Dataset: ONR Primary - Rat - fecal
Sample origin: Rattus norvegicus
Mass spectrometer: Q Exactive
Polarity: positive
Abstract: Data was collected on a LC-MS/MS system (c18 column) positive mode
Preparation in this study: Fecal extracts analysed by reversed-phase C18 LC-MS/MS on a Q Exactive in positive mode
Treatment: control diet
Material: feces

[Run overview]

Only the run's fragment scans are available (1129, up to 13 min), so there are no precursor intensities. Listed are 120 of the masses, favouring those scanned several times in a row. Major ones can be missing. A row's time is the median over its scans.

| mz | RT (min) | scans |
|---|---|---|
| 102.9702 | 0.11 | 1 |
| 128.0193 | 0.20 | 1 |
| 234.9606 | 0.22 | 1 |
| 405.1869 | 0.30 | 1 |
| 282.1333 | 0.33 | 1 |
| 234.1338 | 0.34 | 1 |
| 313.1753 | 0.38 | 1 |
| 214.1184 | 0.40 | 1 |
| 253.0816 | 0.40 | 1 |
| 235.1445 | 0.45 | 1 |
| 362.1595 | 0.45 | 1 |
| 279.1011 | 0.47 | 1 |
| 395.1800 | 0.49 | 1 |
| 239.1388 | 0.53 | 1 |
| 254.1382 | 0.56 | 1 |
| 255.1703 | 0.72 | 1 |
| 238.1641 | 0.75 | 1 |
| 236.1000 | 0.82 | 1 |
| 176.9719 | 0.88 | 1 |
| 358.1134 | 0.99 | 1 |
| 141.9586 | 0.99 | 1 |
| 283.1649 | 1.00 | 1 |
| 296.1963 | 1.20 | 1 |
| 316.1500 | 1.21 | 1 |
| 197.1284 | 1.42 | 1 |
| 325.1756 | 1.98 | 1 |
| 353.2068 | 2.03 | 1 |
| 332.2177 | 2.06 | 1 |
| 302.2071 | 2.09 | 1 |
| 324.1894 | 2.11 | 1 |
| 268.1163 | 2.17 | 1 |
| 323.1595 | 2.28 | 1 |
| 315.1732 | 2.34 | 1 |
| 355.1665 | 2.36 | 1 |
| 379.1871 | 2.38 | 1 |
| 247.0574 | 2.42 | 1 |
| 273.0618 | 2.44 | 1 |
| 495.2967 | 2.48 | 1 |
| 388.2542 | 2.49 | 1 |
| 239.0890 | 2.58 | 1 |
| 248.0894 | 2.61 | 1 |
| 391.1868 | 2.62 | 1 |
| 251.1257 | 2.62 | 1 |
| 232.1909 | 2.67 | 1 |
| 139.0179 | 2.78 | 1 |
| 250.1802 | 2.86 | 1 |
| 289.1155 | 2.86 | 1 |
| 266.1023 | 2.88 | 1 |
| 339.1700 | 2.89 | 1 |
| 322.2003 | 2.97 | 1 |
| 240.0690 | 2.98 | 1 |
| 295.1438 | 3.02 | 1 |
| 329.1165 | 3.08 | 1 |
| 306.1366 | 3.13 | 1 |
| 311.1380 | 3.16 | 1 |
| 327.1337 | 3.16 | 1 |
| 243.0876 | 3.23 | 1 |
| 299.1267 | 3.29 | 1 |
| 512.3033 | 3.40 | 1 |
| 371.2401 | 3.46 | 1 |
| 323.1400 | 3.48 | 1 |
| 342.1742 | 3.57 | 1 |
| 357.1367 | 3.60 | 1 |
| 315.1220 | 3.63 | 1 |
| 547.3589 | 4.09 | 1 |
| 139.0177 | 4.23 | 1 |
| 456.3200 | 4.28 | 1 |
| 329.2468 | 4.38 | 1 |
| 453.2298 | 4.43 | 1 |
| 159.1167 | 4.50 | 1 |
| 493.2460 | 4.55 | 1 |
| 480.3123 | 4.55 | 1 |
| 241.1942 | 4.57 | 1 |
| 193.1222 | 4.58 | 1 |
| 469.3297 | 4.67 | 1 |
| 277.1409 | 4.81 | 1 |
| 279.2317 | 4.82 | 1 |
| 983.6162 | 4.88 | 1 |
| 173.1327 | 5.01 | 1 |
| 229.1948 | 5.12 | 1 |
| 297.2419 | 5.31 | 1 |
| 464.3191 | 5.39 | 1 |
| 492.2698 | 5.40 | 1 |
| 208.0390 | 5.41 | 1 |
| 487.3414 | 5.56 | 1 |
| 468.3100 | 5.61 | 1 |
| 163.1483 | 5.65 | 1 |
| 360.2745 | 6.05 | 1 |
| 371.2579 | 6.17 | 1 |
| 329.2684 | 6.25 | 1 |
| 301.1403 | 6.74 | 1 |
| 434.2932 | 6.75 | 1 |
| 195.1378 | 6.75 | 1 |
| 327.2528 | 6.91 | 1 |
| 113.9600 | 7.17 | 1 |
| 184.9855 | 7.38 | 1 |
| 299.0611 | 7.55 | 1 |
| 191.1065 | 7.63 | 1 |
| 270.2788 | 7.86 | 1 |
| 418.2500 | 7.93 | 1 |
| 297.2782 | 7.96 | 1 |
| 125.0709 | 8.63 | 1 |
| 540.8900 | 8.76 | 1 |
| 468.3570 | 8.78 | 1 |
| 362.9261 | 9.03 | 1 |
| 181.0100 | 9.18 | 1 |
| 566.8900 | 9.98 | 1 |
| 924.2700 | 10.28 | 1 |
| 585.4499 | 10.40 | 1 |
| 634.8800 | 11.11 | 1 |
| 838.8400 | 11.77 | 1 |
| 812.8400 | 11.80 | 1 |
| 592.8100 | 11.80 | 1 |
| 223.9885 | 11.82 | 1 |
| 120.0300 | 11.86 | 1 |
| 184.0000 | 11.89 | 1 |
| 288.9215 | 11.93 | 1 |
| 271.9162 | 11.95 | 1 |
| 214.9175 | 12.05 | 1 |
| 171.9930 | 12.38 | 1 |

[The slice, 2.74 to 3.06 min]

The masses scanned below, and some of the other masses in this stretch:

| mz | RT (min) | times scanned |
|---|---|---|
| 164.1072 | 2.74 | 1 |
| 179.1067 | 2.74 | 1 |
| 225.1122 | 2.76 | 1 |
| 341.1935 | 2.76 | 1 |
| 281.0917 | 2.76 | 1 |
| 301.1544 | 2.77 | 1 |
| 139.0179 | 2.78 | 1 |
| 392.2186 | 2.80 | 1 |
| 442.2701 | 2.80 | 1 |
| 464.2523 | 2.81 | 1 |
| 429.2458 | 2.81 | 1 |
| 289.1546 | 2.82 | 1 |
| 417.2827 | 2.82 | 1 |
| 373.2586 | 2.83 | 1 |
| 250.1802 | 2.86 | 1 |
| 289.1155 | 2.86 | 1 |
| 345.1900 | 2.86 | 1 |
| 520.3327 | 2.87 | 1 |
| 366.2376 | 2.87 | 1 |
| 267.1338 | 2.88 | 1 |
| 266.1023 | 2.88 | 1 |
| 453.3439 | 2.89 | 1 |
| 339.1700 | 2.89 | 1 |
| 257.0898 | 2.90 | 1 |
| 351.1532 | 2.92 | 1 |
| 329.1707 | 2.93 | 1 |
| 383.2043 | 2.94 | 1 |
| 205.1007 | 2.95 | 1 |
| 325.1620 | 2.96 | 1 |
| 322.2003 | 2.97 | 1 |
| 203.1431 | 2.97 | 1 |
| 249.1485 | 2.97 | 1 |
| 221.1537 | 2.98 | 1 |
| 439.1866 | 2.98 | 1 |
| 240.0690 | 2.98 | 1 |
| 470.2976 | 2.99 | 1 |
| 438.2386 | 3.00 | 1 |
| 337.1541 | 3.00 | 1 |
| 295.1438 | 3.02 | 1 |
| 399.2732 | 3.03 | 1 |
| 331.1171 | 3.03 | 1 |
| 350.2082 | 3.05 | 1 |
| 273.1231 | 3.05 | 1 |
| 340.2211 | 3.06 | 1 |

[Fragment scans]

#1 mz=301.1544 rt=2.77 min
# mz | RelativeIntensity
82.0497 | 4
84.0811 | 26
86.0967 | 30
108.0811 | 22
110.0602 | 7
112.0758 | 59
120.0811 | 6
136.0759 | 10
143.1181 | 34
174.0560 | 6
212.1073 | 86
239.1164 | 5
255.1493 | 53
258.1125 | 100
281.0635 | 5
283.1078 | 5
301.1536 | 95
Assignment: Ion formula C17H21N2O3+; adduct and structure open. Likely class: Carboxylic acids and derivatives.
Assigned peaks:
301.1536 C17H21N2O3+ (precursor)
258.1125 C15H16NO3+ loss of C2H5N
255.1493 C16H19N2O+ loss of CH2O2
212.1073 C14H14NO+ loss of C3H7NO2
174.0560 C10H8NO2+
143.1181 C7H15N2O+
136.0759 C8H10NO+
120.0811 C8H10N+
112.0758 C6H10NO+
110.0602 C6H8NO+
108.0811 C7H10N+
86.0967 C5H12N+
84.0811 C5H10N+

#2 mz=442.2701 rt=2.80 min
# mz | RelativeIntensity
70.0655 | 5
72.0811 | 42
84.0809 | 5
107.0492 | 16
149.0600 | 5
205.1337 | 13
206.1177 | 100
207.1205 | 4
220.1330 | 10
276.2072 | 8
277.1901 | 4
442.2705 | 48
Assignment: Ion C25H36N3O4+, likely [M+H]+ of C25H35N3O4; structure open.
Assigned peaks:
442.2705 C25H36N3O4+ (precursor)
277.1901 C16H25N2O2+
276.2072 C16H26N3O+
220.1330 C13H18NO2+
206.1177 C12H16NO2+
205.1337 C12H17N2O+
149.0600 C9H9O2+
107.0492 C7H7O+
84.0809 C5H10N+
72.0811 C4H10N+
70.0655 C4H8N+
Chance of each structure for C25H35N3O4 [M+H]+:
NCCCCN(CCCNC(=O)CCc1ccc(O)cc1)C(=O)CCc1ccc(O)cc1 (in silico): 0.17
O=C(CCc1ccc(O)cc1)NCCCCNCCCNC(=O)CCc1ccc(O)cc1 (in silico): 0.03
something else: 0.80

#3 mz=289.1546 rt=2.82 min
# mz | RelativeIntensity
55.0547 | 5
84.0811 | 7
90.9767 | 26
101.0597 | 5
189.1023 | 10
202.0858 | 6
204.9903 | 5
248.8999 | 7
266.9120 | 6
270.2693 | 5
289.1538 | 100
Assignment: Low-mass fragments fit 84.0811 C5H10N+, 55.0547 C4H7+. Commonly read as 84.0811 (lysine or pipecolate immonium), though other structures fit. No confident formula. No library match.

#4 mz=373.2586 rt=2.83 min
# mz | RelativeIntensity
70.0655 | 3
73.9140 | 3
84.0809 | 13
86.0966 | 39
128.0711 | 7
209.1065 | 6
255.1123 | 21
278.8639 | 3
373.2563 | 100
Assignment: Low-mass fragments fit 128.0711 C6H10NO2+, 86.0966 C5H12N+, 84.0809 C5H10N+, 70.0655 C4H8N+. Commonly read as 86.0966 (leucine or isoleucine immonium), 84.0809 (lysine or pipecolate immonium), though other structures fit. No confident formula. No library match.

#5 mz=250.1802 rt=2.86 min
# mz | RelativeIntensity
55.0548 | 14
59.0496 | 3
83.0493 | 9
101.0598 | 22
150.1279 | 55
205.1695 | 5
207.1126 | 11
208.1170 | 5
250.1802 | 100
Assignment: Ion formula C15H24NO2+; adduct and structure open.
Assigned peaks:
250.1802 C15H24NO2+ (precursor)
150.1279 C10H16N+
101.0598 C5H9O2+
83.0493 C5H7O+
59.0496 C3H7O+
55.0548 C4H7+

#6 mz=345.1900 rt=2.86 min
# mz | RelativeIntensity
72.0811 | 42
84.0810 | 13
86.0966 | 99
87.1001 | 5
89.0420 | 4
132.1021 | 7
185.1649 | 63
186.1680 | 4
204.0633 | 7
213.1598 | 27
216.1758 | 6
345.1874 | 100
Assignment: Low-mass fragments fit 86.0966 C5H12N+, 84.0810 C5H10N+, 72.0811 C4H10N+. Commonly read as 86.0966 (leucine or isoleucine immonium), though other structures fit. No confident formula. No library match.

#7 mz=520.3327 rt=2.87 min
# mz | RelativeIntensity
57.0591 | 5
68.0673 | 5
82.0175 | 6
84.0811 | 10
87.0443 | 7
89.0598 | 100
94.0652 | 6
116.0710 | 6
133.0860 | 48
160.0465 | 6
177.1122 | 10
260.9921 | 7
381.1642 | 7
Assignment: undecaethylene glycol, OCCOCCOCCOCCOCCOCCOCCOCCOCCOCCOCCO; C22H46O12, [M+NH4]+. No standard was run. Likely class: Organooxygen compounds.
Assigned peaks:
177.1122 C8H17O4+ (*CCOCCOCCOCCO)
133.0860 C6H13O3+ (*CCOCCOCCO)
89.0598 C4H9O2+ (*CCOCCO)
87.0443 C4H7O2+
Chance of each structure for C22H46O12 [M+NH4]+:
undecaethylene glycol, OCCOCCOCCOCCOCCOCCOCCOCCOCCOCCOCCO: 0.92
something else: 0.08

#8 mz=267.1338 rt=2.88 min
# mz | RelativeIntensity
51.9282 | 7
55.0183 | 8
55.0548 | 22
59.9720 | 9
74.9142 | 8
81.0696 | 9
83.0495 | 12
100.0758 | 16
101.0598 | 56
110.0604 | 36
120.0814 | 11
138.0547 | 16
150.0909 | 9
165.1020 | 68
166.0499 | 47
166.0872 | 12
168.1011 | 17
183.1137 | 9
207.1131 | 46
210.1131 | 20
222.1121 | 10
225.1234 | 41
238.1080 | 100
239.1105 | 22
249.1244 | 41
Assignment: Ion formula probably C13H19N2O4+.
Assigned peaks:
249.1244 C13H17N2O3+ loss of H2O
238.1080 C12H16NO4+ loss of CH3N
225.1234 C11H17N2O3+ loss of C2H2O
222.1121 C12H16NO3+ loss of CH3NO
210.1131 C11H16NO3+ loss of C2H3NO
207.1131 C11H15N2O2+ loss of C2H4O2
183.1137 C9H15N2O2+ loss of C4H4O2
166.0872 C9H12NO2+
166.0499 C8H8NO3+
165.1020 C9H13N2O+
150.0909 C9H12NO+
138.0547 C7H8NO2+
120.0814 C8H10N+
110.0604 C6H8NO+
101.0598 C5H9O2+
100.0758 C5H10NO+
83.0495 C5H7O+
81.0696 C6H9+
55.0548 C4H7+
55.0183 C3H3O+

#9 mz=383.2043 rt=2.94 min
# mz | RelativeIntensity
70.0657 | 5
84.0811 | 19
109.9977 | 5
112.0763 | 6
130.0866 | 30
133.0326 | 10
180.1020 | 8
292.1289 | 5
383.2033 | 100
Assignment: Low-mass fragments fit 130.0866 C6H12NO2+, 112.0763 C6H10NO+, 84.0811 C5H10N+, 70.0657 C4H8N+. Commonly read as 84.0811 (lysine or pipecolate immonium), 70.0657 (proline immonium), though other structures fit. No confident formula. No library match.

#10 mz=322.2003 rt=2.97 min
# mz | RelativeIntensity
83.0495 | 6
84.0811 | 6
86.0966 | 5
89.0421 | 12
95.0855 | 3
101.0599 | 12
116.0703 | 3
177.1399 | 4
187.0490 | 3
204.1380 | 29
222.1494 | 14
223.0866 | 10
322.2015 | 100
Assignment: Ion formula probably C18H28NO4+. A better scan would help confirm this.
Assigned peaks:
322.2015 C18H28NO4+ (precursor)
222.1494 C13H20NO2+
204.1380 C13H18NO+
116.0703 C5H10NO2+
101.0599 C5H9O2+
95.0855 C7H11+
86.0966 C5H12N+
84.0811 C5H10N+
83.0495 C5H7O+

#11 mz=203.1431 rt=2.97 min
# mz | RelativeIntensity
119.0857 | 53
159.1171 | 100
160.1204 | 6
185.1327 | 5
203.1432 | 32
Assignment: Ion formula C14H19O+; adduct and structure open.
Assigned peaks:
203.1432 C14H19O+ (precursor)
185.1327 C14H17+ loss of H2O
159.1171 C12H15+ loss of C2H4O
119.0857 C9H11+ loss of C5H8O

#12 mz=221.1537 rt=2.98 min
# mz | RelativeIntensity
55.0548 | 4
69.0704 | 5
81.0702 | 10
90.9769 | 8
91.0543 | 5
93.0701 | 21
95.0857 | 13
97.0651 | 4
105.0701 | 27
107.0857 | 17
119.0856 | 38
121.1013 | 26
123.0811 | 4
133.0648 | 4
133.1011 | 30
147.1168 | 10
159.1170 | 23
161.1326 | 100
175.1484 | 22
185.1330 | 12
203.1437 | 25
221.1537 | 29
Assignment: Ion formula C14H21O2+; adduct and structure open.
Assigned peaks:
221.1537 C14H21O2+ (precursor)
203.1437 C14H19O+ loss of H2O
185.1330 C14H17+ loss of 2 H2O
175.1484 C13H19+ loss of CH2O2
161.1326 C12H17+ loss of C2H4O2
159.1170 C12H15+ loss of C2H6O2
147.1168 C11H15+ loss of C3H6O2
133.1011 C10H13+ loss of C4H8O2
133.0648 C9H9O+ loss of C5H12O
123.0811 C8H11O+ loss of C6H10O
121.1013 C9H13+
119.0856 C9H11+
107.0857 C8H11+
105.0701 C8H9+
97.0651 C6H9O+
95.0857 C7H11+
93.0701 C7H9+
91.0543 C7H7+
81.0702 C6H9+
69.0704 C5H9+
55.0548 C4H7+

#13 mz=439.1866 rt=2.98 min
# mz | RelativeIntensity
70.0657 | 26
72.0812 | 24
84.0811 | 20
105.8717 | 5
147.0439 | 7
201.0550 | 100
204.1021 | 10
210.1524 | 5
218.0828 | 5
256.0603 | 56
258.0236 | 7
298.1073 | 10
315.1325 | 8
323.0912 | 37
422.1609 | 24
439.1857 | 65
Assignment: Ion C24H27N2O6+, likely [M+H]+ of C24H26N2O6; structure open.
Assigned peaks:
439.1857 C24H27N2O6+ (precursor)
422.1609 C24H24NO6+ loss of NH3
323.0912 C19H15O5+
298.1073 C17H16NO4+
256.0603 C14H10NO4+
204.1021 C12H14NO2+
201.0550 C12H9O3+
147.0439 C9H7O2+
84.0811 C5H10N+
72.0812 C4H10N+
70.0657 C4H8N+

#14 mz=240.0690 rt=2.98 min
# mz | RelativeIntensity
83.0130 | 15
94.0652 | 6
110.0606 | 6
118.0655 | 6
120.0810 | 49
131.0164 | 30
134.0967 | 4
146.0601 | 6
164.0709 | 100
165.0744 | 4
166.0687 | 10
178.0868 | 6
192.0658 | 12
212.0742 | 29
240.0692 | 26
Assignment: Ion formula probably C11H14NO3S+.
Assigned peaks:
240.0692 C11H14NO3S+ (precursor)
212.0742 C10H14NO2S+ loss of CO
192.0658 C10H10NO3+ loss of CH4S
178.0868 C10H12NO2+ loss of CH2OS
166.0687 C9H12NS+ loss of C2H2O3
164.0709 C9H10NO2+ loss of C2H4OS
146.0601 C9H8NO+ loss of C2H6O2S
134.0967 C9H12N+
131.0164 C5H7O2S+
120.0810 C8H10N+
118.0655 C8H8N+
110.0606 C6H8NO+
94.0652 C6H8N+
83.0130 C4H3O2+
Chance of each structure for C11H13NO3S [M+H]+:
CSCCC1C(=O)OCc2ccc(C=O)n21: 0.10
something else: 0.90

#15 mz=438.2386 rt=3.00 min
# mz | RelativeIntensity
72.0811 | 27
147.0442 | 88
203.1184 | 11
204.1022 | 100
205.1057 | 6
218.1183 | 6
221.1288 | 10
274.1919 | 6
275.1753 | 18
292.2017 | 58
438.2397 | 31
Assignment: [M+H]+ of C25H31N3O4. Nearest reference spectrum Dicoumaroyl Spermidine, c1cc(C=CC(=O)NCCCNCCCCNC(=O)C=Cc2ccc(O)cc2)ccc1O; the fit is partial, so an isomer is as likely. Class: Benzenoids / Benzene and substituted derivatives.
Assigned peaks:
438.2397 C25H32N3O4+ (precursor)
292.2017 C16H26N3O2+
275.1753 C16H23N2O2+
274.1919 C16H24N3O+
221.1288 C12H17N2O2+
204.1022 C12H14NO2+
203.1184 C12H15N2O+
147.0442 C9H7O2+
72.0811 C4H10N+

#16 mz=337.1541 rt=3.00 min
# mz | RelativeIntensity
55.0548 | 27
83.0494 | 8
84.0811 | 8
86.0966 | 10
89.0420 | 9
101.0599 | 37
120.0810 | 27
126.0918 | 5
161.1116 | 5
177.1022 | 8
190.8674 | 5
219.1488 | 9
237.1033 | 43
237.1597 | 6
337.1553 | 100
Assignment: Formula candidates: C20H21N2O3+, score 0.87. If right, neutral C20H20N2O3, [M+H]+. Assuming C20H21N2O3+: fragments: 237.1033 C15H13N2O+, 177.1022 C10H13N2O+, 126.0918 C7H12NO+, 120.0810 C8H10N+, 101.0599 C5H9O2+, 86.0966 C5H12N+, 84.0811 C5H10N+, 83.0494 C5H7O+, 55.0548 C4H7+. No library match.

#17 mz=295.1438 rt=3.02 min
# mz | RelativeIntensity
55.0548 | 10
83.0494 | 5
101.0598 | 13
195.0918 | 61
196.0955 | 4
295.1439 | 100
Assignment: [M+H]+ of C18H18N2O2; best candidate, uncertain: 5-(2-phenylbenzimidazol-1-yl)pentanoic acid, O=C(O)CCCCn1c(-c2ccccc2)nc2ccccc21.
Assigned peaks:
295.1439 C18H19N2O2+ (precursor)
195.0918 C13H11N2+
101.0598 C5H9O2+
83.0494 C5H7O+
55.0548 C4H7+
Chance of each structure for C18H18N2O2 [M+H]+:
5-(2-phenylbenzimidazol-1-yl)pentanoic acid, O=C(O)CCCCn1c(-c2ccccc2)nc2ccccc21: 0.62
5-(acridin-9-ylamino)pentanoic acid, O=C(O)CCCCNc1c2ccccc2nc2ccccc12: 0.03
something else: 0.35

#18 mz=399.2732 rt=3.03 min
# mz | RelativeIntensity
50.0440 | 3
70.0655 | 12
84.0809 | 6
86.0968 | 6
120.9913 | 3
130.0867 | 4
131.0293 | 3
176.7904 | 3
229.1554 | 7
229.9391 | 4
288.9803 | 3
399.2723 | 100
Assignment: Low-mass fragments fit 130.0867 C6H12NO2+, 86.0968 C5H12N+, 84.0809 C5H10N+, 70.0655 C4H8N+. Commonly read as 86.0968 (leucine or isoleucine immonium), 84.0809 (lysine or pipecolate immonium), 70.0655 (proline immonium), though other structures fit. No confident formula. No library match.

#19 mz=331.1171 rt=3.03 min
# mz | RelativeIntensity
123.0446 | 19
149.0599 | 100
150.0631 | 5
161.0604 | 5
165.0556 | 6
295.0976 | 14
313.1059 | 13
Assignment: Ion C18H19O6+, likely [M+H]+ of C18H18O6; structure open. Likely class: Furanoid lignans.
Assigned peaks:
313.1059 C18H17O5+ loss of H2O
295.0976 C18H15O4+ loss of 2 H2O
165.0556 C9H9O3+
161.0604 C10H9O2+
149.0599 C9H9O2+
123.0446 C7H7O2+
Chance of each structure for C18H18O6 [M+H]+:
3,4-bis[(3,4-dihydroxyphenyl)methyl]oxolan-2-one, O=C1OCC(Cc2ccc(O)c(O)c2)C1Cc1ccc(O)c(O)c1: 0.13
O=C1OCC(Cc2cc(O)cc(O)c2)C1Cc1cc(O)cc(O)c1 (in silico): 0.06
something else: 0.81

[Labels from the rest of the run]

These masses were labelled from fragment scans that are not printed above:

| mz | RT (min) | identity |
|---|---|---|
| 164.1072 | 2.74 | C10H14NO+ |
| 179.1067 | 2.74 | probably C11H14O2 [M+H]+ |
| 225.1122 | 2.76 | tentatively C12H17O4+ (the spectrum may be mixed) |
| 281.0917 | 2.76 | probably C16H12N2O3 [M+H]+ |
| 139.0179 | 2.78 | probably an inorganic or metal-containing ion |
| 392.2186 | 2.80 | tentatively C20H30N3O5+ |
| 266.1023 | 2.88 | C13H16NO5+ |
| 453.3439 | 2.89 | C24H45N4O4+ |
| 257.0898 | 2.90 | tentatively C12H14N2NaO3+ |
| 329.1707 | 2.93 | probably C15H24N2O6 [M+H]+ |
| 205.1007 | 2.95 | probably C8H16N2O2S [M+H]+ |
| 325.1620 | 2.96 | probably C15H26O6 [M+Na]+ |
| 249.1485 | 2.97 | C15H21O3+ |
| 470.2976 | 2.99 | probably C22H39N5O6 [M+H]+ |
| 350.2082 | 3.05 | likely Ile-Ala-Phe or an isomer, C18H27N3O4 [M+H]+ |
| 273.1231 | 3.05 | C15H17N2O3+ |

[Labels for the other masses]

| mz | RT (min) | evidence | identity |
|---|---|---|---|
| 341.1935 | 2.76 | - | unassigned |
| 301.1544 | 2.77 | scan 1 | C17H21N2O3+ |
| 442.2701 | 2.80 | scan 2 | probably C25H35N3O4 [M+H]+ |
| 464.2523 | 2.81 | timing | probably [M+Na]+ of the molecule that gives 442.2701 (C25H35N3O4) |
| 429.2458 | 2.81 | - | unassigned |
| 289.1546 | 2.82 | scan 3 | unassigned |
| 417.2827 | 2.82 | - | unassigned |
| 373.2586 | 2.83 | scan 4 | unassigned |
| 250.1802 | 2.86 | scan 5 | C15H24NO2+ |
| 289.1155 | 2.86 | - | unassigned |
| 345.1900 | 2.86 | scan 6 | unassigned |
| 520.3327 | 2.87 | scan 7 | undecaethylene glycol, C22H46O12 [M+NH4]+, usually a lab contaminant |
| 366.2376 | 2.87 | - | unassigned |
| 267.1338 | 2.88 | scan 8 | tentatively C13H19N2O4+ |
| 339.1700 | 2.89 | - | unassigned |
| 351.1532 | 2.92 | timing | probably [M+Na]+ of the molecule that gives 329.1707 (C15H24N2O6) |
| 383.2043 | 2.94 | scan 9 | unassigned |
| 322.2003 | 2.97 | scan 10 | tentatively C18H28NO4+ |
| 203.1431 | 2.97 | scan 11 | C14H19O+ |
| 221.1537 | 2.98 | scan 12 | C14H21O2+ |
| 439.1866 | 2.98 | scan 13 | probably C24H26N2O6 [M+H]+ |
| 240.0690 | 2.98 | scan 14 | tentatively C11H14NO3S+ |
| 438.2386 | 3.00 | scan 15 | tentatively Dicoumaroyl Spermidine or an isomer, C25H31N3O4 [M+H]+ |
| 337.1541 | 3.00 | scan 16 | unassigned |
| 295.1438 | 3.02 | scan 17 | tentatively 5-(2-phenylbenzimidazol-1-yl)pentanoic acid, C18H18N2O2 [M+H]+ |
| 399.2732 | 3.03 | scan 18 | unassigned |
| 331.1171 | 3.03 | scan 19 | probably C18H18O6 [M+H]+ |
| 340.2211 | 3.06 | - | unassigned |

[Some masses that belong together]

- At 2.80 min, 2 masses probably come from one molecule, C25H35N3O4: 442.2701 [M+H]+ and 464.2523 [M+Na]+.
- At 2.93 min, 2 masses probably come from one molecule, C15H24N2O6: 329.1707 [M+H]+ and 351.1532 [M+Na]+.